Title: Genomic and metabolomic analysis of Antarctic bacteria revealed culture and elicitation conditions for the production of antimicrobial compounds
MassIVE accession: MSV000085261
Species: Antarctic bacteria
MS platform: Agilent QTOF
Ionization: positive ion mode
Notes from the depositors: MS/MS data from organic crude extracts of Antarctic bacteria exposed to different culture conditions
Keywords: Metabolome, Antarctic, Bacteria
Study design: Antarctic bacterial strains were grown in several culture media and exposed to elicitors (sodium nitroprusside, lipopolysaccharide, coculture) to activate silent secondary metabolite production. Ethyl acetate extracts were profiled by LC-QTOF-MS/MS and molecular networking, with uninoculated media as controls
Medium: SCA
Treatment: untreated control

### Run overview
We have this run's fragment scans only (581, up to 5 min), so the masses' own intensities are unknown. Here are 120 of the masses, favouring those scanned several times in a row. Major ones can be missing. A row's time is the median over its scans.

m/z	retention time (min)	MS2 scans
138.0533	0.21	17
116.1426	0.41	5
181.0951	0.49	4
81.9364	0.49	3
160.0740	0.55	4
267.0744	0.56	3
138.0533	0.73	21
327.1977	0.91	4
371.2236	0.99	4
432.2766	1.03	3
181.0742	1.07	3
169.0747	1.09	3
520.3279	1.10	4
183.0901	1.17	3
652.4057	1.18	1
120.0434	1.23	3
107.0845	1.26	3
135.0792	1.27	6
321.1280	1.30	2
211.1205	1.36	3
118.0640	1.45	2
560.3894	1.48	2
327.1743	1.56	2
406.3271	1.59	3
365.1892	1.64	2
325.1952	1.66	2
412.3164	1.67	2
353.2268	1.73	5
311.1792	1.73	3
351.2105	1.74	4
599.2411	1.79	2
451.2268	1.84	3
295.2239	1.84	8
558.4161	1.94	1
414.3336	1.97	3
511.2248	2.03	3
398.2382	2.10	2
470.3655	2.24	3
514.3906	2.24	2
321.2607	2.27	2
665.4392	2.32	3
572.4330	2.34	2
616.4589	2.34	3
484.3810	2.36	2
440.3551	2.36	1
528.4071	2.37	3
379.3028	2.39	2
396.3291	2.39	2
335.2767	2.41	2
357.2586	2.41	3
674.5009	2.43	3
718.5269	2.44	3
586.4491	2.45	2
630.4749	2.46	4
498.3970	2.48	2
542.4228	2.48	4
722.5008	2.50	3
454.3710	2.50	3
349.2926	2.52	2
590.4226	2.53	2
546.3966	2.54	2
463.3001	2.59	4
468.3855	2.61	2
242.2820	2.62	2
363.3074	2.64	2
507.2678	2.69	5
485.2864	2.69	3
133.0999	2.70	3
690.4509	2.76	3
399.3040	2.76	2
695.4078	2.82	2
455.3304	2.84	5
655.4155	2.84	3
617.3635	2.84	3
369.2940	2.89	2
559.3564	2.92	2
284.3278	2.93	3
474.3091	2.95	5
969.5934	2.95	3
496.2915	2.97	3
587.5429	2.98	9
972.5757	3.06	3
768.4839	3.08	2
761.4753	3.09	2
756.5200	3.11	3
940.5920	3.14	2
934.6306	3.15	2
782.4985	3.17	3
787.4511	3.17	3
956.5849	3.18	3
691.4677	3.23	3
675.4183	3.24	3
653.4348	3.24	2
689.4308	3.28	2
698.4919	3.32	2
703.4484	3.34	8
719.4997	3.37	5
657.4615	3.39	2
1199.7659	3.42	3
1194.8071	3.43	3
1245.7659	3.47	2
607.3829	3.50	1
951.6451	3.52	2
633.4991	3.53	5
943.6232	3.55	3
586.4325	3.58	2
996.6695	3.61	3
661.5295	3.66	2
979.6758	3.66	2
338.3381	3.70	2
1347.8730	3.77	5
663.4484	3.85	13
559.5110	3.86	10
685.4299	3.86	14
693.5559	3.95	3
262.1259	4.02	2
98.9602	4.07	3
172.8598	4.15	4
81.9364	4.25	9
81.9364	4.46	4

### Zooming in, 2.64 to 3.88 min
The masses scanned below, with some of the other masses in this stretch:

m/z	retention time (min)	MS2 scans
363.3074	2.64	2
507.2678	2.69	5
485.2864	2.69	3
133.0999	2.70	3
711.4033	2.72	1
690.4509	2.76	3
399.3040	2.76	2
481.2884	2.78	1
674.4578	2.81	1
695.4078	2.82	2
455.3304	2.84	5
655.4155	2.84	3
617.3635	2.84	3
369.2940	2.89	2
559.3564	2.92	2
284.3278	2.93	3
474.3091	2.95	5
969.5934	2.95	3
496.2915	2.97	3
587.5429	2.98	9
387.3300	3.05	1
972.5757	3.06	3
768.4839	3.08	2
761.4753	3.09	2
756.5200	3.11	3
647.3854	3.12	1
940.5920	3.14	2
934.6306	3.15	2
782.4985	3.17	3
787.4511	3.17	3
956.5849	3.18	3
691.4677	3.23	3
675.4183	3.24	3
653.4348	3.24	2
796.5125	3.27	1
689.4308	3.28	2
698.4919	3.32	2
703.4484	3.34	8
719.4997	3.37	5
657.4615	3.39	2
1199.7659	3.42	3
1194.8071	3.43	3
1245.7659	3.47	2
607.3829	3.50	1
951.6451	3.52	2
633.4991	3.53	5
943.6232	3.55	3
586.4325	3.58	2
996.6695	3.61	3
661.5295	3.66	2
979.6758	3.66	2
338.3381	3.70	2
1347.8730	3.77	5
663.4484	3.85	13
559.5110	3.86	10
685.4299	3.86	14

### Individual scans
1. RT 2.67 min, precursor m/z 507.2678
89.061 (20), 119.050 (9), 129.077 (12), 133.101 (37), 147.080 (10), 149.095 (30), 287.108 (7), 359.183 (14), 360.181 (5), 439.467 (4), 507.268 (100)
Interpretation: [M+Na]+ of C29H40O6, probably CCCc1ccc(C2OC(C(O)CO)C3OC(c4ccc(CCC)cc4)OC(CCC)C3O2)cc1.
Structure candidates for C29H40O6 [M+Na]+, most likely first:
- CCCc1ccc(C2OC(C(O)CO)C3OC(c4ccc(CCC)cc4)OC(CCC)C3O2)cc1: 82%
- other: 18%
Peak formulas, by exact mass:
- 119.050: C8H7O+
- 133.101: C10H13+
- 147.080: C10H11O+
- 149.095: C10H13O+
- 507.268: precursor

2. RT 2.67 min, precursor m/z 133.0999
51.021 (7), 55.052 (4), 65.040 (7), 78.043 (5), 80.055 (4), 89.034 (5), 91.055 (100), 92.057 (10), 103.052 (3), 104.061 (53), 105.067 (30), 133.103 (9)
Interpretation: Composition C10H13+; not identified further. A better scan would help confirm this.
Peak formulas, by exact mass:
- 65.040: C5H5+
- 91.055: C7H7+

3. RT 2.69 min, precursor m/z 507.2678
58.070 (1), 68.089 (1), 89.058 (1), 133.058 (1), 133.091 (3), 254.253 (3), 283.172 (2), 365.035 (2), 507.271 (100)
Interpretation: Tentative composition C29H40NaO6+. A better scan would help confirm this.

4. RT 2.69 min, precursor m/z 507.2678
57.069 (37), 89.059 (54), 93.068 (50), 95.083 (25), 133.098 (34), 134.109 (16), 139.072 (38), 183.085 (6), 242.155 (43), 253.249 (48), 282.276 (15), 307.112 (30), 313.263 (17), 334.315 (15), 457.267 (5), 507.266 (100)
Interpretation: [M+Na]+ of C29H40O6, probably CCCc1ccc(C2OC(C(O)CO)C3OC(c4ccc(CCC)cc4)OC(CCC)C3O2)cc1. Another ion of the same compound would help confirm this.
Peak formulas, by exact mass:
- 57.069: C4H9+
- 139.072: C6H12NaO2+
- 183.085: C6H15O6+
- 307.112: C14H20NaO6+
- 507.266: precursor

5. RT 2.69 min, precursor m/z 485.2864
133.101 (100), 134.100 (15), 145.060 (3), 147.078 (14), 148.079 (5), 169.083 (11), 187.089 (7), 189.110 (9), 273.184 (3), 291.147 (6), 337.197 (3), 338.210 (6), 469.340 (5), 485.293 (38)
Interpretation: Elutes with scan 1, and together they fit one molecule, C29H40O6, as [M+Na]+ there and [M+H]+ here. Tentatively CCCc1ccc(C2OC(C(O)CO)C3OC(c4ccc(CCC)cc4)OC(CCC)C3O2)cc1 (C29H40O6, [M+H]+). A better scan would help confirm this.
Structure candidates for C29H40O6 [M+H]+, most likely first:
- CCCc1ccc(C2OC(C(O)CO)C3OC(c4ccc(CCC)cc4)OC(CCC)C3O2)cc1: 52%
- other: 48%
Peak formulas, by exact mass:
- 133.101: C10H13+
- 147.078: C10H11O+
- 189.110: C9H17O4+
- 485.293: precursor

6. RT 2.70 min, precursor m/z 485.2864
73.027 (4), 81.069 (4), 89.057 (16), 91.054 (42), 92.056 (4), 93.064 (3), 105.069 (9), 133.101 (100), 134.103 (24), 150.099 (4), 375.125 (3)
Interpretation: Elutes with scan 1, and the two masses fit one molecule, C29H40O6, as [M+Na]+ there and [M+H]+ here. [M+H]+ of C29H40O6, probably CCCc1ccc(C2OC(C(O)CO)C3OC(c4ccc(CCC)cc4)OC(CCC)C3O2)cc1. Likely class: Benzene and substituted derivatives.
Structure candidates for C29H40O6 [M+H]+, most likely first:
- CCCc1ccc(C2OC(C(O)CO)C3OC(c4ccc(CCC)cc4)OC(CCC)C3O2)cc1: 83%
- other: 17%
Peak formulas, by exact mass:
- 81.069: C6H9+
- 91.054: C7H7+ benzyl/tropylium
- 105.069: C8H9+
- 133.101: C10H13+

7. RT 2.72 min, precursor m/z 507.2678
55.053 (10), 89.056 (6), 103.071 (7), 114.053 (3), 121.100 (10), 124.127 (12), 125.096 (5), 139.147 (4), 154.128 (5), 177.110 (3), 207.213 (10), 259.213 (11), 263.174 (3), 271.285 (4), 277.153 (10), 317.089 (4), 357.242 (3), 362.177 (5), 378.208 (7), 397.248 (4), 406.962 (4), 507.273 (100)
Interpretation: Tentative composition C29H40NaO6+. A better scan would help confirm this.

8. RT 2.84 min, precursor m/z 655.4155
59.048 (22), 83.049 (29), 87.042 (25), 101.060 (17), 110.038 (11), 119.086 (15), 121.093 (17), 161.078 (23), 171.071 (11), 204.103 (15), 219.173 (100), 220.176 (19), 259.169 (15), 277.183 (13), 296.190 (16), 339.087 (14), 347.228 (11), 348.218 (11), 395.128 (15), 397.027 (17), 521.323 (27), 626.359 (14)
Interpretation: Low-mass fragments fit 59.048 C3H7O+. No confident formula. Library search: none.

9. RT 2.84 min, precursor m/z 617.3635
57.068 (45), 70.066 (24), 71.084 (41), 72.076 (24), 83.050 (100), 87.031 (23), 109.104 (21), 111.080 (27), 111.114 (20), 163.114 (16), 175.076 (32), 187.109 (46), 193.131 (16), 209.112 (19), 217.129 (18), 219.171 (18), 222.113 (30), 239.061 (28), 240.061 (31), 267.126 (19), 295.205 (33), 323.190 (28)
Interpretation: Low-mass fragments fit 71.084 C5H11+, 70.066 C4H8N+. No confident formula. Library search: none.

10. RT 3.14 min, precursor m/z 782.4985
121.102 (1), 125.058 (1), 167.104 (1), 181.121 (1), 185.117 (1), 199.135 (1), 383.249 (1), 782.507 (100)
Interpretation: Composition C42H72NO12+; not identified further. Likely class: Macrolides and analogues.
Peak formulas, by exact mass:
- 121.102: C9H13+
- 125.058: C7H9O2+
- 181.121: C11H17O2+
- 185.117: C10H17O3+
- 782.507: precursor

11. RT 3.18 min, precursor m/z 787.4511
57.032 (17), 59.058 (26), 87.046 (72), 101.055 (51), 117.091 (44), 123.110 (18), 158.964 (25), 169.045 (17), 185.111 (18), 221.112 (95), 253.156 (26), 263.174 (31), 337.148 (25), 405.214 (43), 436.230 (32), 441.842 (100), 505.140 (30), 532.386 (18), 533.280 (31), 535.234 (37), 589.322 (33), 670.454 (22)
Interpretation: Composition C42H68NaO12+; not identified further. Another ion of the same compound would help confirm this.
Peak formulas, by exact mass:
- 57.032: C3H5O+
- 117.091: C6H13O2+
- 169.045: C6H10NaO4+
- 221.112: C11H18NaO3+

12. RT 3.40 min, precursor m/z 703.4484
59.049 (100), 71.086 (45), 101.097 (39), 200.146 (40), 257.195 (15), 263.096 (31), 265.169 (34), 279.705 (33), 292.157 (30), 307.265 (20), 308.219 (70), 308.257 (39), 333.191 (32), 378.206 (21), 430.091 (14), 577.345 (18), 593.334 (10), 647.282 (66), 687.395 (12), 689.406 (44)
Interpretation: Tentative composition C42H64NaO7+. A better scan would help confirm this.

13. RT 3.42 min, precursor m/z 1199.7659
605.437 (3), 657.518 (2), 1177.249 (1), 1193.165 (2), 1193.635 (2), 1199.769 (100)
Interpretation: Tentative composition C73H108NaO12+. A better scan would help confirm this.

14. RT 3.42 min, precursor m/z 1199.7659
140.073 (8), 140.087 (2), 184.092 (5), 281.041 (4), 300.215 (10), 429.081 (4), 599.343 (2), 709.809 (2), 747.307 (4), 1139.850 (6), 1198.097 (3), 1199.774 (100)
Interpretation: Composition C73H108NaO12+; not identified further. A better scan would help confirm this.

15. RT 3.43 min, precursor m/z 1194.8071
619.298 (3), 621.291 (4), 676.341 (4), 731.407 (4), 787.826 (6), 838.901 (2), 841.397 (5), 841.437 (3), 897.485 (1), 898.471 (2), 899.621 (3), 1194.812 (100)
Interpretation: Tentative composition C73H112NO12+. Another ion of the same compound would help confirm this.

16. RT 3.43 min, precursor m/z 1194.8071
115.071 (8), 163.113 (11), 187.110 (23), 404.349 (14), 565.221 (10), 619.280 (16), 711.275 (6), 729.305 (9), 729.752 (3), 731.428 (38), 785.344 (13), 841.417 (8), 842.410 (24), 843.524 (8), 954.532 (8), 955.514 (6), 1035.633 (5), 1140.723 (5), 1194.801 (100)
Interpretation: Tentative composition C73H112NO12+. Another ion of the same compound would help confirm this.
Peak formulas, by exact mass:
- 187.110: C13H15O+
- 404.349: C26H46NO2+
- 729.752: C50H97O2+
- 785.344: C45H53O12+
- 841.417: C49H61O12+
- 842.410: C48H60NO12+
- 843.524: C48H75O12+
- 954.532: C56H76NO12+
- 1194.801: precursor

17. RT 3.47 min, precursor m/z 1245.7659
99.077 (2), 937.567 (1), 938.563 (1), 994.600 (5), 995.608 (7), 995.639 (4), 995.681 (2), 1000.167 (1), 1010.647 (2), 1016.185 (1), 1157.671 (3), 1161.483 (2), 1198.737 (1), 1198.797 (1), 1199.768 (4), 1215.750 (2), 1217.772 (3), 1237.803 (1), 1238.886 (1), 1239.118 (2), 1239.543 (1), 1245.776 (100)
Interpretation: Precursor loses CO to 1217.772, CH2O to 1215.750, CH2O2 to 1199.768. No confident formula. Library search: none.

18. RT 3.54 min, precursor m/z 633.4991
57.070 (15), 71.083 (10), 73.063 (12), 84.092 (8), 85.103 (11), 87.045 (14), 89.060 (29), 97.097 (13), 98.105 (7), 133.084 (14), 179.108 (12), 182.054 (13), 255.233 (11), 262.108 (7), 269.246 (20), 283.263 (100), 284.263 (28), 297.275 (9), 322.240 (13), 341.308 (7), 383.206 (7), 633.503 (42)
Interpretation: Low-mass fragments fit 89.060 C4H9O2+, 87.045 C4H7O2+, 57.070 C4H9+. No confident formula. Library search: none.

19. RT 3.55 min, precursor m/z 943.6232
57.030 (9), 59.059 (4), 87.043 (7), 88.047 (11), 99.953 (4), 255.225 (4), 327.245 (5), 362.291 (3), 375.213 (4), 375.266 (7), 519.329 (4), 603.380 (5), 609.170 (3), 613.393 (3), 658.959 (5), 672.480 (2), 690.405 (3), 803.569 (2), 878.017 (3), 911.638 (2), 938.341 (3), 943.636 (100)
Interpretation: Low-mass fragments fit 87.043 C4H7O2+, 59.059 C2H7N2+. No confident formula. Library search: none.

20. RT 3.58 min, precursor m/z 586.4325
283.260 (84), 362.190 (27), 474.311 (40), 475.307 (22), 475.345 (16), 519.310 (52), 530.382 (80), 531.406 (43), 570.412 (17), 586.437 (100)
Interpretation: Tentative composition C36H61NO3P+. A better scan would help confirm this.

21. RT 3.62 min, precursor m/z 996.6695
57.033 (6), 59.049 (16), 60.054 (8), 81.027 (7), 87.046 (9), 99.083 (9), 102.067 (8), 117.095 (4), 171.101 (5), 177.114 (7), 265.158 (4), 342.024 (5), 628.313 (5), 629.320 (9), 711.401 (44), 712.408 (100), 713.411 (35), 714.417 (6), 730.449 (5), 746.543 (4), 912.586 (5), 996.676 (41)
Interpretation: Low-mass fragments fit 59.049 C3H7O+, 57.033 C3H5O+. No confident formula. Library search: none.

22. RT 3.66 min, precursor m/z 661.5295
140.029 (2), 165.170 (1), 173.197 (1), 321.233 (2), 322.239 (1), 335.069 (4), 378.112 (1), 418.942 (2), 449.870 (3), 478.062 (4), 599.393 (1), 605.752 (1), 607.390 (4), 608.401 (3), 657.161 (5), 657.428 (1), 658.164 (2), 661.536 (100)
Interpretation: Tentative composition C39H74NaO6+. A better scan would help confirm this.

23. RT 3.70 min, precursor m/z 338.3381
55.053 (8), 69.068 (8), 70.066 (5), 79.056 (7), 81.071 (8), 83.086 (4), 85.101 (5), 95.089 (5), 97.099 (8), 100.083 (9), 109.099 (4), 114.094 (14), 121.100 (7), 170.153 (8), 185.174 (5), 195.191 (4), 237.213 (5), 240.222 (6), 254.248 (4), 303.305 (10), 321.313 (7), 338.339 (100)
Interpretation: Tentative composition C22H44NO+.

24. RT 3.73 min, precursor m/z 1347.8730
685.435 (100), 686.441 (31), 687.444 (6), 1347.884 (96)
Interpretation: Composition C84H126NaO8P2+; not identified further. Another ion of the same compound would help confirm this. Some main peaks are unassigned, so the spectrum may be mixed.

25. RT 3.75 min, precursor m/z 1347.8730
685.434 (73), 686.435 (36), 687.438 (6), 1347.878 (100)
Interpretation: Composition C84H126NaO8P2+; not identified further. Another ion of the same compound would help confirm this. Some main peaks are unassigned, so the spectrum may be mixed.

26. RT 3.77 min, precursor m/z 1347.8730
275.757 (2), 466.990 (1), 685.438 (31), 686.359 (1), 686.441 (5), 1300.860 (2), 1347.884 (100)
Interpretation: Composition C84H126NaO8P2+; not identified further. Another ion of the same compound would help confirm this.

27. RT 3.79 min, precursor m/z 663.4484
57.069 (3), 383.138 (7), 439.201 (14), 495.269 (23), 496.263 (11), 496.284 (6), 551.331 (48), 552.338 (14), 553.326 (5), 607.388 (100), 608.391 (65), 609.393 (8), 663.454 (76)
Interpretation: Putatively Tris(2,4-di-tert-butylphenyl)phosphate (C42H63O4P, [M+H]+): CC(C)(C)c1ccc(OP(=O)(Oc2ccc(C(C)(C)C)cc2C(C)(C)C)Oc2ccc(C(C)(C)C)cc2C(C)(C)C)c(C(C)(C)C)c1. (Organic acids and derivatives / Organic phosphoric acids and derivatives).
Peak formulas, by exact mass:
- 383.138: C22H24O4P+
- 439.201: C26H32O4P+
- 495.269: C30H40O4P+
- 551.331: C34H48O4P+
- 607.388: C38H56O4P+
- 663.454: precursor

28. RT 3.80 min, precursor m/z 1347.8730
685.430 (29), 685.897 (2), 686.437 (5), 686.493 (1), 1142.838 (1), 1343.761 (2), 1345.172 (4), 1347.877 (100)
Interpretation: Appears at about the same time as scan 27, and together they fit one molecule, C42H63O4P, as [M+H]+ there and [2M+Na]+ here. That would make the ion C84H126NaO8P2+.

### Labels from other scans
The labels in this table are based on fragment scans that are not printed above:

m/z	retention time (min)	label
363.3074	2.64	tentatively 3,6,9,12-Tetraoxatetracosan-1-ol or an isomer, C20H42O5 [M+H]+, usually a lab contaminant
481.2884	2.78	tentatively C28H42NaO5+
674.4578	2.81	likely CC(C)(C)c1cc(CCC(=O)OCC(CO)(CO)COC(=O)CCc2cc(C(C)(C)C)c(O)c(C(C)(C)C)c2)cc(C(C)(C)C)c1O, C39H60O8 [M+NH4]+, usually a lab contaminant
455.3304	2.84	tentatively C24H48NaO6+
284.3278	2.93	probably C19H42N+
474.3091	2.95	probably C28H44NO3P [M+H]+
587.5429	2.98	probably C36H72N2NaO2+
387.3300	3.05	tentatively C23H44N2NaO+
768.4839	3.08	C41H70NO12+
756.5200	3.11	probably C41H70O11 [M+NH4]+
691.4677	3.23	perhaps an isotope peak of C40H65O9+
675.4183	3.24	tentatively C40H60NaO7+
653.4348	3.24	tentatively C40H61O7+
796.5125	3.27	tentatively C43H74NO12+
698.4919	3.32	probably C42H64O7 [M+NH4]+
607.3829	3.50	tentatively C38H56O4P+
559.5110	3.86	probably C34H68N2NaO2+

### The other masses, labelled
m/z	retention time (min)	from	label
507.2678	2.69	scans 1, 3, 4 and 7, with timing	probably [M+Na]+ of the molecule that gives 485.2864 (C29H40O6)
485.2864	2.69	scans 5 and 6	likely CCCc1ccc(C2OC(C(O)CO)C3OC(c4ccc(CCC)cc4)OC(CCC)C3O2)cc1, C29H40O6 [M+H]+
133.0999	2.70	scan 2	probably C10H13+
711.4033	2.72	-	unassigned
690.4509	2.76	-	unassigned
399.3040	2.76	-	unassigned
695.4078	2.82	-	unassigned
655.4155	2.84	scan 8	unassigned
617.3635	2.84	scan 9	unassigned
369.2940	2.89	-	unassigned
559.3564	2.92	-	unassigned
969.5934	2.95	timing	probably [2M+Na]+ of the molecule that gives 474.3091 (C28H44NO3P)
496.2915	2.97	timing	probably [M+Na]+ of the molecule that gives 474.3091 (C28H44NO3P)
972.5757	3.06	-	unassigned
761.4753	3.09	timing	probably [M+Na]+ of the molecule that gives 756.5200 (C41H70O11)
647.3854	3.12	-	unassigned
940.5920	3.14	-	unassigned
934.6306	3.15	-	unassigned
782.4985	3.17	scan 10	C42H72NO12+
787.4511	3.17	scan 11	probably C42H68NaO12+
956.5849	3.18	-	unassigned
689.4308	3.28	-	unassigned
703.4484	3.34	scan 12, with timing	probably [M+Na]+ of the molecule that gives 698.4919 (C42H64O7)
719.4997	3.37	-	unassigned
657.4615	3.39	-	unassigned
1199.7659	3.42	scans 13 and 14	tentatively C73H108NaO12+
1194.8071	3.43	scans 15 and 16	tentatively C73H112NO12+
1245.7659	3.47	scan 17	unassigned
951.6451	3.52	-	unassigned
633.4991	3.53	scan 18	unassigned
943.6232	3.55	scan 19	unassigned
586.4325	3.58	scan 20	tentatively C36H61NO3P+
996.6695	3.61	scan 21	unassigned
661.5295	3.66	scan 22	tentatively C39H74NaO6+
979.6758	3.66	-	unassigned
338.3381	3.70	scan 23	tentatively C22H44NO+
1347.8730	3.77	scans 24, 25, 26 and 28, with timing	probably [2M+Na]+ of the molecule that gives 663.4484 (putatively Tris(2,4-di-tert-butylphenyl)phosphate), usually a lab contaminant
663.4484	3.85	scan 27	putatively Tris(2,4-di-tert-butylphenyl)phosphate, C42H63O4P [M+H]+, usually a lab contaminant
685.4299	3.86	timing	probably [M+Na]+ of the molecule that gives 663.4484 (putatively Tris(2,4-di-tert-butylphenyl)phosphate), usually a lab contaminant

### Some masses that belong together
- At 2.69 min, 2 masses probably come from one molecule, likely CCCc1ccc(C2OC(C(O)CO)C3OC(c4ccc(CCC)cc4)OC(CCC)C3O2)cc1 (C29H40O6): 485.2864 [M+H]+ and 507.2678 [M+Na]+.
- At 2.95 min, 3 masses probably come from one molecule, C28H44NO3P: 474.3091 [M+H]+, 496.2915 [M+Na]+ and 969.5934 [2M+Na]+.
- At 3.11 min, 2 masses probably come from one molecule, C41H70O11: 756.5200 [M+NH4]+ and 761.4753 [M+Na]+.
- At 3.32 min, 2 masses probably come from one molecule, C42H64O7: 698.4919 [M+NH4]+ and 703.4484 [M+Na]+.
- At 3.85 min, 3 masses probably come from one molecule, putatively Tris(2,4-di-tert-butylphenyl)phosphate (C42H63O4P), usually a lab contaminant: 663.4484 [M+H]+, 685.4299 [M+Na]+ and 1347.8730 [2M+Na]+.